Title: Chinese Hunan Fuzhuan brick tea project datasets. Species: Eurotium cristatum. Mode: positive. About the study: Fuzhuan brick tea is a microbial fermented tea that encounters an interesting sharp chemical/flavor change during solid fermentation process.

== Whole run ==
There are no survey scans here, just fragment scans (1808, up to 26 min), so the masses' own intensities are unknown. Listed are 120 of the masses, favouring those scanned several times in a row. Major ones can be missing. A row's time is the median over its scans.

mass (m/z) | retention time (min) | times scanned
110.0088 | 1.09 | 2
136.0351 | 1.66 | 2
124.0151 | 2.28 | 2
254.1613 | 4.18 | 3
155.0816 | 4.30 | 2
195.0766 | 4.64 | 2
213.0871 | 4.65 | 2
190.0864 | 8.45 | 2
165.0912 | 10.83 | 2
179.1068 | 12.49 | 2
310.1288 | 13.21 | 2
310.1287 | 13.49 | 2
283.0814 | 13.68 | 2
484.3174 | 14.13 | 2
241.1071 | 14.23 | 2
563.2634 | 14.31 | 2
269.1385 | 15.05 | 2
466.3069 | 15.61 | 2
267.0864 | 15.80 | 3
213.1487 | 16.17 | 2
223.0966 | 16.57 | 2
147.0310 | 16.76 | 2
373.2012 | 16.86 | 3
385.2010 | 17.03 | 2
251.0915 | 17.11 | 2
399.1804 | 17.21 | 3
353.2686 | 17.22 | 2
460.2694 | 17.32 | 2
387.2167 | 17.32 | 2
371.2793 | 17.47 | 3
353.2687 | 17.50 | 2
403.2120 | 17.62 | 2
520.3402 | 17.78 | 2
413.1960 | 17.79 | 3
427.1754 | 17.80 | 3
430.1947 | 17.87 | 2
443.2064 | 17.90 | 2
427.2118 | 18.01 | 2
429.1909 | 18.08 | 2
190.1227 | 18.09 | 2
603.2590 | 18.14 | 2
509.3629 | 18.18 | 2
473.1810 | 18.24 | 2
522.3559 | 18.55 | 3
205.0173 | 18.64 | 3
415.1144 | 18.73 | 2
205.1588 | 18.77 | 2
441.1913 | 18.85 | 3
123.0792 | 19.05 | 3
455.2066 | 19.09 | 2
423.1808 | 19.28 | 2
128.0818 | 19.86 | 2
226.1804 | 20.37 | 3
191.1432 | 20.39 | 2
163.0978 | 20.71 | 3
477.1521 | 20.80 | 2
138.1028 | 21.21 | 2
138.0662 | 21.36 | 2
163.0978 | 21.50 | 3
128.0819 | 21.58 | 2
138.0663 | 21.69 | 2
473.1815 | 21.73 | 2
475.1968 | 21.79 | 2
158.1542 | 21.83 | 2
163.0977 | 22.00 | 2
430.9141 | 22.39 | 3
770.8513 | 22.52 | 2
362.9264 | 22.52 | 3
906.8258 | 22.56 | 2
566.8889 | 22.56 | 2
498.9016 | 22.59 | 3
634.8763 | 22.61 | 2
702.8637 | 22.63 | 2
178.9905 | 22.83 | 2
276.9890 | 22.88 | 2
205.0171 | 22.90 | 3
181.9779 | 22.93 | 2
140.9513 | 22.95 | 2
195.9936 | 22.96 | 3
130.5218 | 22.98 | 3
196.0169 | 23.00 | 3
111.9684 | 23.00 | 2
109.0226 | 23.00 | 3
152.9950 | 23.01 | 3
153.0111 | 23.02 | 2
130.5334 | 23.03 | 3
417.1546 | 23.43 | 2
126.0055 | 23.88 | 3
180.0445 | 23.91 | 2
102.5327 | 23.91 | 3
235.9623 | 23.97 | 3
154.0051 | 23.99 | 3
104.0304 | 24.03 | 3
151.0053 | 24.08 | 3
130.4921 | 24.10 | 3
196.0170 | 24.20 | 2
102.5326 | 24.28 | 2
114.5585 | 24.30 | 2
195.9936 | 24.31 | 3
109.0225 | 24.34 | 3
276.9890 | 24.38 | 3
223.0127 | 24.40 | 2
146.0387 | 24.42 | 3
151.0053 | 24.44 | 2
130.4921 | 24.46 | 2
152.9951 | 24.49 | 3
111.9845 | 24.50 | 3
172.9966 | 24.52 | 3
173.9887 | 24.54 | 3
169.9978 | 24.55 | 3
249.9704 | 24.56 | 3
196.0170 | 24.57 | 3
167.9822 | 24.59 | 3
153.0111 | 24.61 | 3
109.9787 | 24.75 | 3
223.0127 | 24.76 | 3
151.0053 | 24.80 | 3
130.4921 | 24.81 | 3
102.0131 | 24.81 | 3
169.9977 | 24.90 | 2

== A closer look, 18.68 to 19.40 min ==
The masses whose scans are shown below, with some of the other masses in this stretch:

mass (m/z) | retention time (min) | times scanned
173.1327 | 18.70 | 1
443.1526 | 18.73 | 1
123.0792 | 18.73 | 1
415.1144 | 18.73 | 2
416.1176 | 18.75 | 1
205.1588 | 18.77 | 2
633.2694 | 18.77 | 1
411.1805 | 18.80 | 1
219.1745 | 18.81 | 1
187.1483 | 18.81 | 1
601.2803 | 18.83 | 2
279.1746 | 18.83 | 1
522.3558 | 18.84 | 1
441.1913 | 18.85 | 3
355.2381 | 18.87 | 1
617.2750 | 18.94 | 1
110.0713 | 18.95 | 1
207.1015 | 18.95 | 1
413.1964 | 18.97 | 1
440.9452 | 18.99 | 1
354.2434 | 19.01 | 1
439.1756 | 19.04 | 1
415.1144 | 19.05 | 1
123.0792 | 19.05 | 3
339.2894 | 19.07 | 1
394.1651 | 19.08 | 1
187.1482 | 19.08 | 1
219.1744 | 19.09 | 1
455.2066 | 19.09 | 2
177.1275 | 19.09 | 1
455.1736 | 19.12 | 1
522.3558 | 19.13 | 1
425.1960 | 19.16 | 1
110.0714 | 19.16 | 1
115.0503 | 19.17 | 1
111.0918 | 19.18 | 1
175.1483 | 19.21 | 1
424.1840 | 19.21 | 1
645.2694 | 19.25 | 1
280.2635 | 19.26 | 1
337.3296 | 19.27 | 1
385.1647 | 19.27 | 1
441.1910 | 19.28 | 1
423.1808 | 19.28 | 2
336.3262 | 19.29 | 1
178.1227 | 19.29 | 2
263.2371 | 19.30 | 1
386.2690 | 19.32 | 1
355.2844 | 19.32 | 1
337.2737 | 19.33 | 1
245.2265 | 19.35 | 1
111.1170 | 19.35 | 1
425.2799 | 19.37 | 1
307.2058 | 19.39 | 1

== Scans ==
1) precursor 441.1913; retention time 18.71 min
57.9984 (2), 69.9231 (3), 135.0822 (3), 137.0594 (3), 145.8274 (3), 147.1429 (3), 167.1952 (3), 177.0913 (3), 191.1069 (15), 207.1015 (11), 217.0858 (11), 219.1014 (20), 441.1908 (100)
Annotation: C25H29O7+; most likely C25H28O7 as [M+H]+. No structure assigned. Estimated probability 0.82.
Peak formulas, by exact mass: m/z 137.0594 C8H9O2+; m/z 177.0913 C11H13O2+; m/z 191.1069 C12H15O2+; m/z 207.1015 C12H15O3+; m/z 217.0858 C13H13O3+; m/z 219.1014 C13H15O3+; m/z 441.1908 C25H29O7+ precursor
Possible structures for C25H28O7 [M+H]+ (probability): Dicitrinone G, CC1=C2C(=COC(C)C2C)C(=O)C(Cc2c(O)c(C)c3c(c2O)C(=O)OC(C)C3C)=C1O, p=18%; CC1=C2C(=COC(C)C2C)C(=O)C(CC2=C(O)C3(C)OC34C(=COC(C)C4C)C2=O)=C1O (in silico), p=3%; other, p=79%

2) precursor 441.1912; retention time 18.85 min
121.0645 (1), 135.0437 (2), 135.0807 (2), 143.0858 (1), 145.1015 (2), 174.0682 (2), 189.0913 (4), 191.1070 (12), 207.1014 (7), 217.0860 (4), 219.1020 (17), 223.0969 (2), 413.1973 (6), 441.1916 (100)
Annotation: C25H29O7+; most likely C25H28O7 as [M+H]+. No structure assigned. Estimated probability 0.85.
Peak formulas, by exact mass: m/z 121.0645 C8H9O+; m/z 135.0437 C8H7O2+; m/z 135.0807 C9H11O+; m/z 143.0858 C11H11+; m/z 145.1015 C11H13+; m/z 174.0682 C11H10O2+•; m/z 189.0913 C12H13O2+; m/z 191.1070 C12H15O2+; m/z 207.1014 C12H15O3+; m/z 217.0860 C13H13O3+; m/z 219.1020 C13H15O3+; m/z 223.0969 C12H15O4+; m/z 413.1973 C24H29O6+ (loss of CO); m/z 441.1916 C25H29O7+ precursor
Possible structures for C25H28O7 [M+H]+ (probability): Dicitrinone G, CC1=C2C(=COC(C)C2C)C(=O)C(Cc2c(O)c(C)c3c(c2O)C(=O)OC(C)C3C)=C1O, p=18%; CC1=C2C(=COC(C)C2C)C(=O)C(CC2=C(O)C3(C)OC34C(=COC(C)C4C)C2=O)=C1O (in silico), p=3%; other, p=79%

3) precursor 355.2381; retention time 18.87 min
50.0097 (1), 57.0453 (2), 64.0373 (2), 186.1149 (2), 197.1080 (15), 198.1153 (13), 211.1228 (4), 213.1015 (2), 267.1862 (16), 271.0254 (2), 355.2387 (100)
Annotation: C22H31N2O2+; most likely C22H30N2O2 as [M+H]+. No structure assigned. Estimated probability 0.71.
Peak formulas, by exact mass: m/z 57.0453 C2H5N2+; m/z 186.1149 C12H14N2+•; m/z 197.1080 C13H13N2+; m/z 198.1153 C13H14N2+•; m/z 211.1228 C14H15N2+; m/z 267.1862 C18H23N2+ (loss of C4H8O2); m/z 355.2387 C22H31N2O2+ precursor
Possible structures for C22H30N2O2 [M+H]+ (probability): CCCOC(=O)c1ncc(C=C(C)C=CC2=C(C)CCCC2(C)C)cn1, p=12%; CC(C=CC1=C(C)CCCC1(C)C)=Cc1cnc(C(=O)OC(C)C)nc1, p=6%; CCCOC(=O)c1cnc(C=C(C)C=CC2=C(C)CCCC2(C)C)cn1, p=5%; other, p=77%

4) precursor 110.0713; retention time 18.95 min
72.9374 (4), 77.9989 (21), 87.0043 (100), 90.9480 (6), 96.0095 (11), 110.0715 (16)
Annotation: Tentative composition C5H8N3+. A better scan would help confirm this. Some main peaks are unassigned, so the spectrum may be mixed.

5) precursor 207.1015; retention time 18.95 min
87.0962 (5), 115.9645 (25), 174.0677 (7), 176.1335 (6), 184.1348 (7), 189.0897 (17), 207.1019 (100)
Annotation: Ion formula C12H15O3+; adduct and structure open. Possibly formed in the source.

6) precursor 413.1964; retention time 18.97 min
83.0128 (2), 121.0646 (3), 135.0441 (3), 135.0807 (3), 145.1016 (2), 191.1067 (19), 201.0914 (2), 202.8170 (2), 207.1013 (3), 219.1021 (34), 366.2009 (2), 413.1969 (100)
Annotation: Ion formula C24H29O6+; adduct and structure open. Estimated probability 0.99.
Peak formulas, by exact mass: m/z 83.0128 C4H3O2+; m/z 121.0646 C8H9O+; m/z 135.0441 C8H7O2+; m/z 135.0807 C9H11O+; m/z 145.1016 C11H13+; m/z 191.1067 C12H15O2+; m/z 201.0914 C13H13O2+; m/z 207.1013 C12H15O3+; m/z 219.1021 C13H15O3+; m/z 413.1969 C24H29O6+ precursor

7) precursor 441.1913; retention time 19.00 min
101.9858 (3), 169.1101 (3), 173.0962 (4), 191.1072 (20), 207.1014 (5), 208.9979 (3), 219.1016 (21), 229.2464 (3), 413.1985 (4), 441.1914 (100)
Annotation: C25H29O7+; most likely C25H28O7 as [M+H]+. No structure assigned. Estimated probability 0.83.
Peak formulas, by exact mass: m/z 173.0962 C12H13O+; m/z 191.1072 C12H15O2+; m/z 207.1014 C12H15O3+; m/z 219.1016 C13H15O3+; m/z 441.1914 C25H29O7+ precursor
Possible structures for C25H28O7 [M+H]+ (probability): Dicitrinone G, CC1=C2C(=COC(C)C2C)C(=O)C(Cc2c(O)c(C)c3c(c2O)C(=O)OC(C)C3C)=C1O, p=18%; CC1=C2C(=COC(C)C2C)C(=O)C(CC2=C(O)C3(C)OC34C(=COC(C)C4C)C2=O)=C1O (in silico), p=3%; other, p=79%

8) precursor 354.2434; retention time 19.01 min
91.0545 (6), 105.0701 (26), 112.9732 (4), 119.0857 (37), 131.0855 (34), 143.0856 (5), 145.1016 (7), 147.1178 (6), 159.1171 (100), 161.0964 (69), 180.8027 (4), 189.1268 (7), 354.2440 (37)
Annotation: C23H32NO2+; most likely C23H28O2 as [M+NH4]+. No structure assigned. Estimated probability 0.72.
Peak formulas, by exact mass: m/z 91.0545 C7H7+; m/z 105.0701 C8H9+; m/z 119.0857 C9H11+; m/z 131.0855 C10H11+; m/z 143.0856 C11H11+; m/z 145.1016 C11H13+; m/z 147.1178 C11H15+; m/z 159.1171 C12H15+; m/z 161.0964 C11H13O+; m/z 189.1268 C13H17O+; m/z 354.2440 C23H32NO2+ precursor

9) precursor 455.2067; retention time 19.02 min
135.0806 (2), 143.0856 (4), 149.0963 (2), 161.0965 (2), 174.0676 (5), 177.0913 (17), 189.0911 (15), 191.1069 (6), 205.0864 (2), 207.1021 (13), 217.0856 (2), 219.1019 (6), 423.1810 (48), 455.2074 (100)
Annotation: Tentative composition C26H31O7+. Estimated probability 0.78.
Peak formulas, by exact mass: m/z 135.0806 C9H11O+; m/z 143.0856 C11H11+; m/z 149.0963 C10H13O+; m/z 174.0676 C11H10O2+•; m/z 177.0913 C11H13O2+; m/z 189.0911 C12H13O2+; m/z 191.1069 C12H15O2+; m/z 205.0864 C12H13O3+; m/z 207.1021 C12H15O3+; m/z 217.0856 C13H13O3+; m/z 219.1019 C13H15O3+; m/z 423.1810 C25H27O6+ (loss of CH4O); m/z 455.2074 C26H31O7+ precursor

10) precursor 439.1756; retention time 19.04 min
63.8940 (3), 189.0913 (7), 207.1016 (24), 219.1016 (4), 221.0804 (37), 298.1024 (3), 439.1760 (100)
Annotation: C25H27O7+; most likely C25H26O7 as [M+H]+. No structure assigned. Estimated probability 0.72.
Peak formulas, by exact mass: m/z 189.0913 C12H13O2+; m/z 207.1016 C12H15O3+; m/z 219.1016 C13H15O3+; m/z 221.0804 C12H13O4+; m/z 439.1760 C25H27O7+ precursor
Possible structures for C25H26O7 [M+H]+ (probability): CC1=C2C(=COC(C)C2C)C(=O)C(Cc2c(O)c(C)c3c(C)c(C)oc(=O)c3c2O)=C1O (in silico), p=15%; CC1=C2C(=COC(C)C2C)C(=O)C(Cc2c(O)c(C)c3oc(C)c(C)c(=O)c3c2O)=C1O (in silico), p=3%; other, p=82%

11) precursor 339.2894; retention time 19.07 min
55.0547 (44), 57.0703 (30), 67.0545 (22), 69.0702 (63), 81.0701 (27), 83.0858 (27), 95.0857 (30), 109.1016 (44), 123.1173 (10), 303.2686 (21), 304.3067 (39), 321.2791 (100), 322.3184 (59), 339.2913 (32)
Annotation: Ion formula C21H39O3+; adduct and structure open. Estimated probability 1.00.
Peak formulas, by exact mass: m/z 55.0547 C4H7+; m/z 57.0703 C4H9+; m/z 67.0545 C5H7+; m/z 69.0702 C5H9+; m/z 81.0701 C6H9+; m/z 83.0858 C6H11+; m/z 95.0857 C7H11+; m/z 109.1016 C8H13+; m/z 123.1173 C9H15+; m/z 303.2686 C21H35O+ (loss of 2 H2O); m/z 321.2791 C21H37O2+ (loss of H2O); m/z 339.2913 C21H39O3+ precursor

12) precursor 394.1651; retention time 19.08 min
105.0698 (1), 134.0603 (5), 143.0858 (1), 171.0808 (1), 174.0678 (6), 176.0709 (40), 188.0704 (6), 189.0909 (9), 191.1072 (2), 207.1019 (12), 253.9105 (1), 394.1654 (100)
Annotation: Tentatively CC1=C2C(=COC(C)C2C)C(=O)C(Cc2c(O)c3ccccc3n(C)c2=O)=C1O (C23H23NO5, [M+H]+). Estimated probability 0.51.
Peak formulas, by exact mass: m/z 134.0603 C8H8NO+; m/z 174.0678 C11H10O2+•; m/z 176.0709 C10H10NO2+; m/z 188.0704 C11H10NO2+; m/z 189.0909 C12H13O2+; m/z 191.1072 C12H15O2+; m/z 207.1019 C12H15O3+; m/z 394.1654 C23H24NO5+ precursor
Possible structures for C23H23NO5 [M+H]+ (probability): CC1=C2C(=COC(C)C2C)C(=O)C(Cc2c(O)c3ccccc3n(C)c2=O)=C1O, p=51%; other, p=49%

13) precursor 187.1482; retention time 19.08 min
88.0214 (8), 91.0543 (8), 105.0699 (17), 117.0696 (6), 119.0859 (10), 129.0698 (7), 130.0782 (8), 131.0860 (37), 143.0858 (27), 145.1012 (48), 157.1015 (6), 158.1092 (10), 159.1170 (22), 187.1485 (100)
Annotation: Ion formula C14H19+; adduct and structure open. Estimated probability 0.99.
Peak formulas, by exact mass: m/z 91.0543 C7H7+ (loss of C7H12); m/z 105.0699 C8H9+ (loss of C6H10); m/z 117.0696 C9H9+ (loss of C5H10); m/z 119.0859 C9H11+ (loss of C5H8); m/z 129.0698 C10H9+ (loss of C4H10); m/z 130.0782 C10H10+•; m/z 131.0860 C10H11+ (loss of C4H8); m/z 143.0858 C11H11+ (loss of C3H8); m/z 145.1012 C11H13+ (loss of C3H6); m/z 157.1015 C12H13+ (loss of C2H6); m/z 158.1092 C12H14+•; m/z 159.1170 C12H15+ (loss of C2H4); m/z 187.1485 C14H19+ precursor

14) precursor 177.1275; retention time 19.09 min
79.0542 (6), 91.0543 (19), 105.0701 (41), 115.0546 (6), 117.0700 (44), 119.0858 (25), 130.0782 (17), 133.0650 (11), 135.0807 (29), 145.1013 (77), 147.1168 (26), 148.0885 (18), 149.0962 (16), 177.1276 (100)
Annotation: Ion formula C12H17O+; adduct and structure open. Estimated probability 1.00.
Peak formulas, by exact mass: m/z 79.0542 C6H7+ (loss of C6H10O); m/z 91.0543 C7H7+ (loss of C5H10O); m/z 105.0701 C8H9+ (loss of C4H8O); m/z 115.0546 C9H7+; m/z 117.0700 C9H9+ (loss of C3H8O); m/z 119.0858 C9H11+ (loss of C3H6O); m/z 130.0782 C10H10+•; m/z 133.0650 C9H9O+ (loss of C3H8); m/z 135.0807 C9H11O+ (loss of C3H6); m/z 145.1013 C11H13+ (loss of CH4O); m/z 147.1168 C11H15+ (loss of CH2O); m/z 148.0885 C10H12O+•; m/z 149.0962 C10H13O+ (loss of C2H4); m/z 177.1276 C12H17O+ precursor

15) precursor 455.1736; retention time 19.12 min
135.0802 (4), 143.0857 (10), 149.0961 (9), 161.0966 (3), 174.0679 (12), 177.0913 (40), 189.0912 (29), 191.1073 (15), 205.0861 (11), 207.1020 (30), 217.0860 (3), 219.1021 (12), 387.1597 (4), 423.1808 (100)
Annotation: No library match. No confident formula. By mass alone: 149.0961 C10H13O+, 143.0857 C11H11+.

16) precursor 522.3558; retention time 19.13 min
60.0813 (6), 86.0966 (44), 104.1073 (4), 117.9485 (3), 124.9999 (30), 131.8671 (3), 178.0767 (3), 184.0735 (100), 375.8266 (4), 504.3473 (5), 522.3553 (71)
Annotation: lysophosphatidylcholine; LPC 18:1; C26H52NO7P; [M+H]+.
Peak formulas, by exact mass: m/z 60.0813 C3H10N+; m/z 86.0966 C5H12N+; m/z 124.9999 C2H6O4P+; m/z 184.0735 C5H15NO4P+; m/z 504.3473 C26H51NO6P+ (loss of H2O); m/z 522.3553 C26H53NO7P+ precursor

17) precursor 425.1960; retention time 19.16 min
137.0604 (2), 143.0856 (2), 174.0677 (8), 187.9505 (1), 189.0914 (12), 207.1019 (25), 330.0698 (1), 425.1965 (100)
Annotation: Formula only (level 4): C25H28O6, [M+H]+.
Peak formulas, by exact mass: m/z 137.0604 C8H9O2+; m/z 143.0856 C11H11+; m/z 174.0677 C11H10O2+•; m/z 189.0914 C12H13O2+; m/z 207.1019 C12H15O3+; m/z 425.1965 C25H29O6+ precursor

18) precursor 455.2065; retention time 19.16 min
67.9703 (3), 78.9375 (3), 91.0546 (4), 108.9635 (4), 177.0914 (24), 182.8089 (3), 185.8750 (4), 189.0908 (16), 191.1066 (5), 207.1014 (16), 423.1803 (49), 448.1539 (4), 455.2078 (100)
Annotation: Tentative composition C26H31O7+. Estimated probability 0.78.
Peak formulas, by exact mass: m/z 91.0546 C7H7+; m/z 177.0914 C11H13O2+; m/z 189.0908 C12H13O2+; m/z 191.1066 C12H15O2+; m/z 207.1014 C12H15O3+; m/z 423.1803 C25H27O6+ (loss of CH4O); m/z 455.2078 C26H31O7+ precursor

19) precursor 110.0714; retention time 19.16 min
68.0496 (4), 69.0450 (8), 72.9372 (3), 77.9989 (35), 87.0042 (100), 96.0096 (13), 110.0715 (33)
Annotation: C5H8N3+; most likely C5H7N3 as [M+H]+. No structure assigned. Some main peaks are unassigned, so the spectrum may be mixed.

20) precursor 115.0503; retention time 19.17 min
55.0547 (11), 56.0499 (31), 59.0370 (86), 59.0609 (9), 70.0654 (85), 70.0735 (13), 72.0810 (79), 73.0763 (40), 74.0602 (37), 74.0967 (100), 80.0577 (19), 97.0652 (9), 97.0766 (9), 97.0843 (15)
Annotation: Tentative composition C4H7N2O2+.

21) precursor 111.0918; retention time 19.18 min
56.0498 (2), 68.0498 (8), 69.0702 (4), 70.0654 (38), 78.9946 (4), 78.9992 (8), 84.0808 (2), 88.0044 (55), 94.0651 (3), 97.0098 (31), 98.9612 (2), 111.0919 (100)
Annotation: Ion formula C6H11N2+; adduct and structure open.

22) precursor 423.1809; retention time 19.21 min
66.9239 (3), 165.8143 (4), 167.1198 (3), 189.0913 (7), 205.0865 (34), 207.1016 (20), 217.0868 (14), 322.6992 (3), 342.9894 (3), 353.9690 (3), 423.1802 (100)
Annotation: C25H27O6+; most likely C25H26O6 as [M+H]+. No structure assigned. Estimated probability 0.78.
Peak formulas, by exact mass: m/z 189.0913 C12H13O2+; m/z 205.0865 C12H13O3+; m/z 207.1016 C12H15O3+; m/z 217.0868 C13H13O3+; m/z 423.1802 C25H27O6+ precursor

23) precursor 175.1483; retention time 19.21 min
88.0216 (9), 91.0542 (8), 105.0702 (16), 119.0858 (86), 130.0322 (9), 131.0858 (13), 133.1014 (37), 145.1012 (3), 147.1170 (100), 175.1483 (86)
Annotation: Ion formula C13H19+; adduct and structure open. Estimated probability 1.00.
Peak formulas, by exact mass: m/z 91.0542 C7H7+ (loss of C6H12); m/z 105.0702 C8H9+ (loss of C5H10); m/z 119.0858 C9H11+ (loss of C4H8); m/z 131.0858 C10H11+ (loss of C3H8); m/z 133.1014 C10H13+ (loss of C3H6); m/z 147.1170 C11H15+ (loss of C2H4); m/z 175.1483 C13H19+ precursor

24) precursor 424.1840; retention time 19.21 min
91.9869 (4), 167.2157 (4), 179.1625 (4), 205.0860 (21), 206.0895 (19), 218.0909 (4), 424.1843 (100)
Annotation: Ion formula C25H27O6+; adduct and structure open. The selected precursor is its M+1 isotope peak.

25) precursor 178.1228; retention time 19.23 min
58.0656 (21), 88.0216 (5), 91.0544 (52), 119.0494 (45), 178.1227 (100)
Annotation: Ion formula C11H16NO+; adduct and structure open. Estimated probability 1.00.
Peak formulas, by exact mass: m/z 58.0656 C3H8N+; m/z 91.0544 C7H7+ (loss of C4H9NO); m/z 119.0494 C8H7O+ (loss of C3H9N); m/z 178.1227 C11H16NO+ precursor
Possible structures for C11H16NO [M]+ (probability): trimethyl(phenacyl)azanium, C[N+](C)(C)CC(=O)c1ccccc1, p=45%; (4-formylphenyl)methyl-trimethylazanium, C[N+](C)(C)Cc1ccc(C=O)cc1, p=7%; trimethyl-(2-oxo-1-phenylethyl)azanium, C[N+](C)(C)C(C=O)c1ccccc1, p=4%; other, p=44%

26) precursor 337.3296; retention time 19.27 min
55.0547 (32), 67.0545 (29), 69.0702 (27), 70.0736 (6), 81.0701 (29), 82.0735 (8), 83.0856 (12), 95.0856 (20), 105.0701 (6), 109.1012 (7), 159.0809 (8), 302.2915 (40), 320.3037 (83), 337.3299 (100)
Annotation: Ion formula C22H42NO+; adduct and structure open. The selected precursor is its M+1 isotope peak. Estimated probability 0.97.

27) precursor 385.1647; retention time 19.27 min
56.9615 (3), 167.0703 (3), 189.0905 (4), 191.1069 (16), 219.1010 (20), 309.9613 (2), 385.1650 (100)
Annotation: Tentative composition C22H25O6+.

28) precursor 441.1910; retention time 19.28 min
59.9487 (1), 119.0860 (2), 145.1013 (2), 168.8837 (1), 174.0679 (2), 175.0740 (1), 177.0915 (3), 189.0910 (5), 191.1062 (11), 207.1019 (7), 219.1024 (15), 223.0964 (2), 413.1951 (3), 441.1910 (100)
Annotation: C25H29O7+; most likely C25H28O7 as [M+H]+. No structure assigned. Estimated probability 0.85.
Peak formulas, by exact mass: m/z 119.0860 C9H11+; m/z 145.1013 C11H13+; m/z 174.0679 C11H10O2+•; m/z 177.0915 C11H13O2+; m/z 189.0910 C12H13O2+; m/z 191.1062 C12H15O2+; m/z 207.1019 C12H15O3+; m/z 219.1024 C13H15O3+; m/z 223.0964 C12H15O4+; m/z 441.1910 C25H29O7+ precursor
Possible structures for C25H28O7 [M+H]+ (probability): Dicitrinone G, CC1=C2C(=COC(C)C2C)C(=O)C(Cc2c(O)c(C)c3c(c2O)C(=O)OC(C)C3C)=C1O, p=18%; CC1=C2C(=COC(C)C2C)C(=O)C(CC2=C(O)C3(C)OC34C(=COC(C)C4C)C2=O)=C1O (in silico), p=3%; other, p=79%

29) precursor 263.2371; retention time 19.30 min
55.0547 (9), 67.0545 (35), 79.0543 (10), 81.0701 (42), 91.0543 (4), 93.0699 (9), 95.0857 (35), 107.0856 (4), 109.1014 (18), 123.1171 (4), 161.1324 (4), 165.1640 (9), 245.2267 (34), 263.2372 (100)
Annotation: Ion formula C18H31O+; adduct and structure open. Estimated probability 1.00.
Peak formulas, by exact mass: m/z 55.0547 C4H7+; m/z 67.0545 C5H7+; m/z 79.0543 C6H7+; m/z 81.0701 C6H9+; m/z 91.0543 C7H7+; m/z 93.0699 C7H9+; m/z 95.0857 C7H11+; m/z 107.0856 C8H11+; m/z 109.1014 C8H13+; m/z 123.1171 C9H15+; m/z 161.1324 C12H17+; m/z 165.1640 C12H21+ (loss of C6H10O); m/z 245.2267 C18H29+ (loss of H2O); m/z 263.2372 C18H31O+ precursor

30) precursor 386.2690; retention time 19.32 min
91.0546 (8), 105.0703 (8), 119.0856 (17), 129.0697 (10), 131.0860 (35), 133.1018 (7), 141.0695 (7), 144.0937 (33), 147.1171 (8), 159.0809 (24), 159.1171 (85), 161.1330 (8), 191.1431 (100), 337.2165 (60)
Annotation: C24H36NO3+; most likely C24H32O3 as [M+NH4]+. No structure assigned. Estimated probability 0.95.
Peak formulas, by exact mass: m/z 91.0546 C7H7+; m/z 105.0703 C8H9+; m/z 119.0856 C9H11+; m/z 129.0697 C10H9+; m/z 131.0860 C10H11+; m/z 133.1018 C10H13+; m/z 141.0695 C11H9+; m/z 144.0937 C11H12+•; m/z 147.1171 C11H15+; m/z 159.0809 C11H11O+; m/z 159.1171 C12H15+; m/z 161.1330 C12H17+; m/z 191.1431 C13H19O+; m/z 337.2165 C23H29O2+

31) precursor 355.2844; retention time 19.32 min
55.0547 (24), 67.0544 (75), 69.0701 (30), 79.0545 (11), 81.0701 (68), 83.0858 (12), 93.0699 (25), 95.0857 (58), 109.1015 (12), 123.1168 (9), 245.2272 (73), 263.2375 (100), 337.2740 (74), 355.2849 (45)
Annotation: Ion formula C21H39O4+; adduct and structure open. Estimated probability 1.00.
Peak formulas, by exact mass: m/z 55.0547 C4H7+; m/z 67.0544 C5H7+; m/z 69.0701 C5H9+; m/z 79.0545 C6H7+; m/z 81.0701 C6H9+; m/z 83.0858 C6H11+; m/z 93.0699 C7H9+; m/z 95.0857 C7H11+; m/z 109.1015 C8H13+; m/z 123.1168 C9H15+; m/z 245.2272 C18H29+; m/z 263.2375 C18H31O+ (loss of C3H8O3); m/z 337.2740 C21H37O3+ (loss of H2O); m/z 355.2849 C21H39O4+ precursor

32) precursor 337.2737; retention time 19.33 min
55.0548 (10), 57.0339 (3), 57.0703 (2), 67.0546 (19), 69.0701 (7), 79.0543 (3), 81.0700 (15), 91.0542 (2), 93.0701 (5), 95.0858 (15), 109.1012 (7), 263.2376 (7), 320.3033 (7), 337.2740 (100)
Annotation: Ion formula C21H37O3+; adduct and structure open. Estimated probability 1.00.
Peak formulas, by exact mass: m/z 55.0548 C4H7+; m/z 57.0339 C3H5O+; m/z 57.0703 C4H9+; m/z 67.0546 C5H7+; m/z 69.0701 C5H9+; m/z 79.0543 C6H7+; m/z 81.0700 C6H9+; m/z 91.0542 C7H7+; m/z 93.0701 C7H9+; m/z 95.0858 C7H11+; m/z 109.1012 C8H13+; m/z 263.2376 C18H31O+ (loss of C3H6O2); m/z 337.2740 C21H37O3+ precursor

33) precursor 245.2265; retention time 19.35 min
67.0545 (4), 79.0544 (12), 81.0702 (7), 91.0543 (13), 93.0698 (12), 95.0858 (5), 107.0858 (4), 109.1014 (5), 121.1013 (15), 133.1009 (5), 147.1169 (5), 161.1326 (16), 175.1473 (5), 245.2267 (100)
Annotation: Ion formula C18H29+; adduct and structure open. Estimated probability 1.00.
Peak formulas, by exact mass: m/z 67.0545 C5H7+; m/z 79.0544 C6H7+; m/z 81.0702 C6H9+; m/z 91.0543 C7H7+; m/z 93.0698 C7H9+; m/z 95.0858 C7H11+; m/z 107.0858 C8H11+; m/z 109.1014 C8H13+; m/z 121.1013 C9H13+; m/z 133.1009 C10H13+; m/z 147.1169 C11H15+ (loss of C7H14); m/z 161.1326 C12H17+ (loss of C6H12); m/z 245.2267 C18H29+ precursor

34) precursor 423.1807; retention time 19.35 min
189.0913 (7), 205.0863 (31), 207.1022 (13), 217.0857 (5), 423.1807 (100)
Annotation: C25H27O6+; most likely C25H26O6 as [M+H]+. No structure assigned. Estimated probability 0.80.
Peak formulas, by exact mass: m/z 189.0913 C12H13O2+; m/z 205.0863 C12H13O3+; m/z 207.1022 C12H15O3+; m/z 217.0857 C13H13O3+; m/z 423.1807 C25H27O6+ precursor

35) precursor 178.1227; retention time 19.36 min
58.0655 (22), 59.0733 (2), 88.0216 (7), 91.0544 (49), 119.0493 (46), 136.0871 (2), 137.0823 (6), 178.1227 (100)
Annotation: Ion formula C11H16NO+; adduct and structure open. Estimated probability 1.00.
Peak formulas, by exact mass: m/z 58.0655 C3H8N+; m/z 91.0544 C7H7+ (loss of C4H9NO); m/z 119.0493 C8H7O+ (loss of C3H9N); m/z 178.1227 C11H16NO+ precursor
Possible structures for C11H16NO [M]+ (probability): trimethyl(phenacyl)azanium, C[N+](C)(C)CC(=O)c1ccccc1, p=45%; (4-formylphenyl)methyl-trimethylazanium, C[N+](C)(C)Cc1ccc(C=O)cc1, p=7%; trimethyl-(2-oxo-1-phenylethyl)azanium, C[N+](C)(C)C(C=O)c1ccccc1, p=4%; other, p=44%

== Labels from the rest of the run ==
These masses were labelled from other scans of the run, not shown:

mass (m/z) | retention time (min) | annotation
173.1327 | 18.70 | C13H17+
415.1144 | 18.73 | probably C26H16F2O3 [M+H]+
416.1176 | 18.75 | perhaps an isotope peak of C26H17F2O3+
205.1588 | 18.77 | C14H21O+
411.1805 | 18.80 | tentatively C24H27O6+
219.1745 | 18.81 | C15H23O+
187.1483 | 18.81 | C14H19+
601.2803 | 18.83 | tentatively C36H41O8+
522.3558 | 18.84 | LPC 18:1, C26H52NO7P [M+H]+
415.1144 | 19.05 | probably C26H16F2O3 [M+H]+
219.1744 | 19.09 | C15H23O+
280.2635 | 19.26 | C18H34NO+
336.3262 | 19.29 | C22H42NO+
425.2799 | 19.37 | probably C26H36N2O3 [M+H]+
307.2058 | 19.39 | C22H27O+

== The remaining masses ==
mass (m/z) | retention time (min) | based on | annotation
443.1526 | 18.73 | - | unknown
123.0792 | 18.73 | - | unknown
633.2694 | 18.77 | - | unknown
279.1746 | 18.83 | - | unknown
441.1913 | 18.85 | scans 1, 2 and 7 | probably C25H28O7 [M+H]+
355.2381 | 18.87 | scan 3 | probably C22H30N2O2 [M+H]+
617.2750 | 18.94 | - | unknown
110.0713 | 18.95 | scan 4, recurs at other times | tentatively C5H8N3+ (the spectrum may be mixed) (perhaps background, or a peak's tail)
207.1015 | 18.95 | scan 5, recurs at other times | probably C12H15O3+ (perhaps background, or a peak's tail)
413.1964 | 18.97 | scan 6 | C24H29O6+
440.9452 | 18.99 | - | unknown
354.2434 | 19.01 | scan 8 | probably C23H28O2 [M+NH4]+
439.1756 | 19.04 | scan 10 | probably C25H26O7 [M+H]+
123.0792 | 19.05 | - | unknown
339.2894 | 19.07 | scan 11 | C21H39O3+
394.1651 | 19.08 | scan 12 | tentatively CC1=C2C(=COC(C)C2C)C(=O)C(Cc2c(O)c3ccccc3n(C)c2=O)=C1O, C23H23NO5 [M+H]+
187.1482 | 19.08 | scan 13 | C14H19+
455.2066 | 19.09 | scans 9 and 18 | tentatively C26H31O7+
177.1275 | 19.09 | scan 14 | C12H17O+
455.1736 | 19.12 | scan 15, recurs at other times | unknown (perhaps background, or a peak's tail)
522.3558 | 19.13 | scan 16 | LPC 18:1, C26H52NO7P [M+H]+
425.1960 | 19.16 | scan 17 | probably C25H28O6 [M+H]+
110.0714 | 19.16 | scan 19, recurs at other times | probably C5H7N3 [M+H]+ (the spectrum may be mixed) (perhaps background, or a peak's tail)
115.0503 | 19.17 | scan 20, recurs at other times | tentatively C4H7N2O2+ (perhaps background, or a peak's tail)
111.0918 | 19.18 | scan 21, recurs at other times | probably C6H11N2+ (perhaps background, or a peak's tail)
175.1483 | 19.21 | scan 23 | C13H19+
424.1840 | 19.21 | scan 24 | perhaps an isotope peak of C25H27O6+
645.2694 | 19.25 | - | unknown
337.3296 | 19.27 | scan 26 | perhaps an isotope peak of C22H42NO+
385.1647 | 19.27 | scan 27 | tentatively C22H25O6+
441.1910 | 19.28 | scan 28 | probably C25H28O7 [M+H]+
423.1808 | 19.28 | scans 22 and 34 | probably C25H26O6 [M+H]+
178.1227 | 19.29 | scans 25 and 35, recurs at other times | C11H16NO+ (perhaps background, or a peak's tail)
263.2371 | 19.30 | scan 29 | C18H31O+
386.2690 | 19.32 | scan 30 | probably C24H32O3 [M+NH4]+
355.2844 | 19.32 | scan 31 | C21H39O4+
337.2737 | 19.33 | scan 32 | C21H37O3+
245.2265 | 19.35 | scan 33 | C18H29+
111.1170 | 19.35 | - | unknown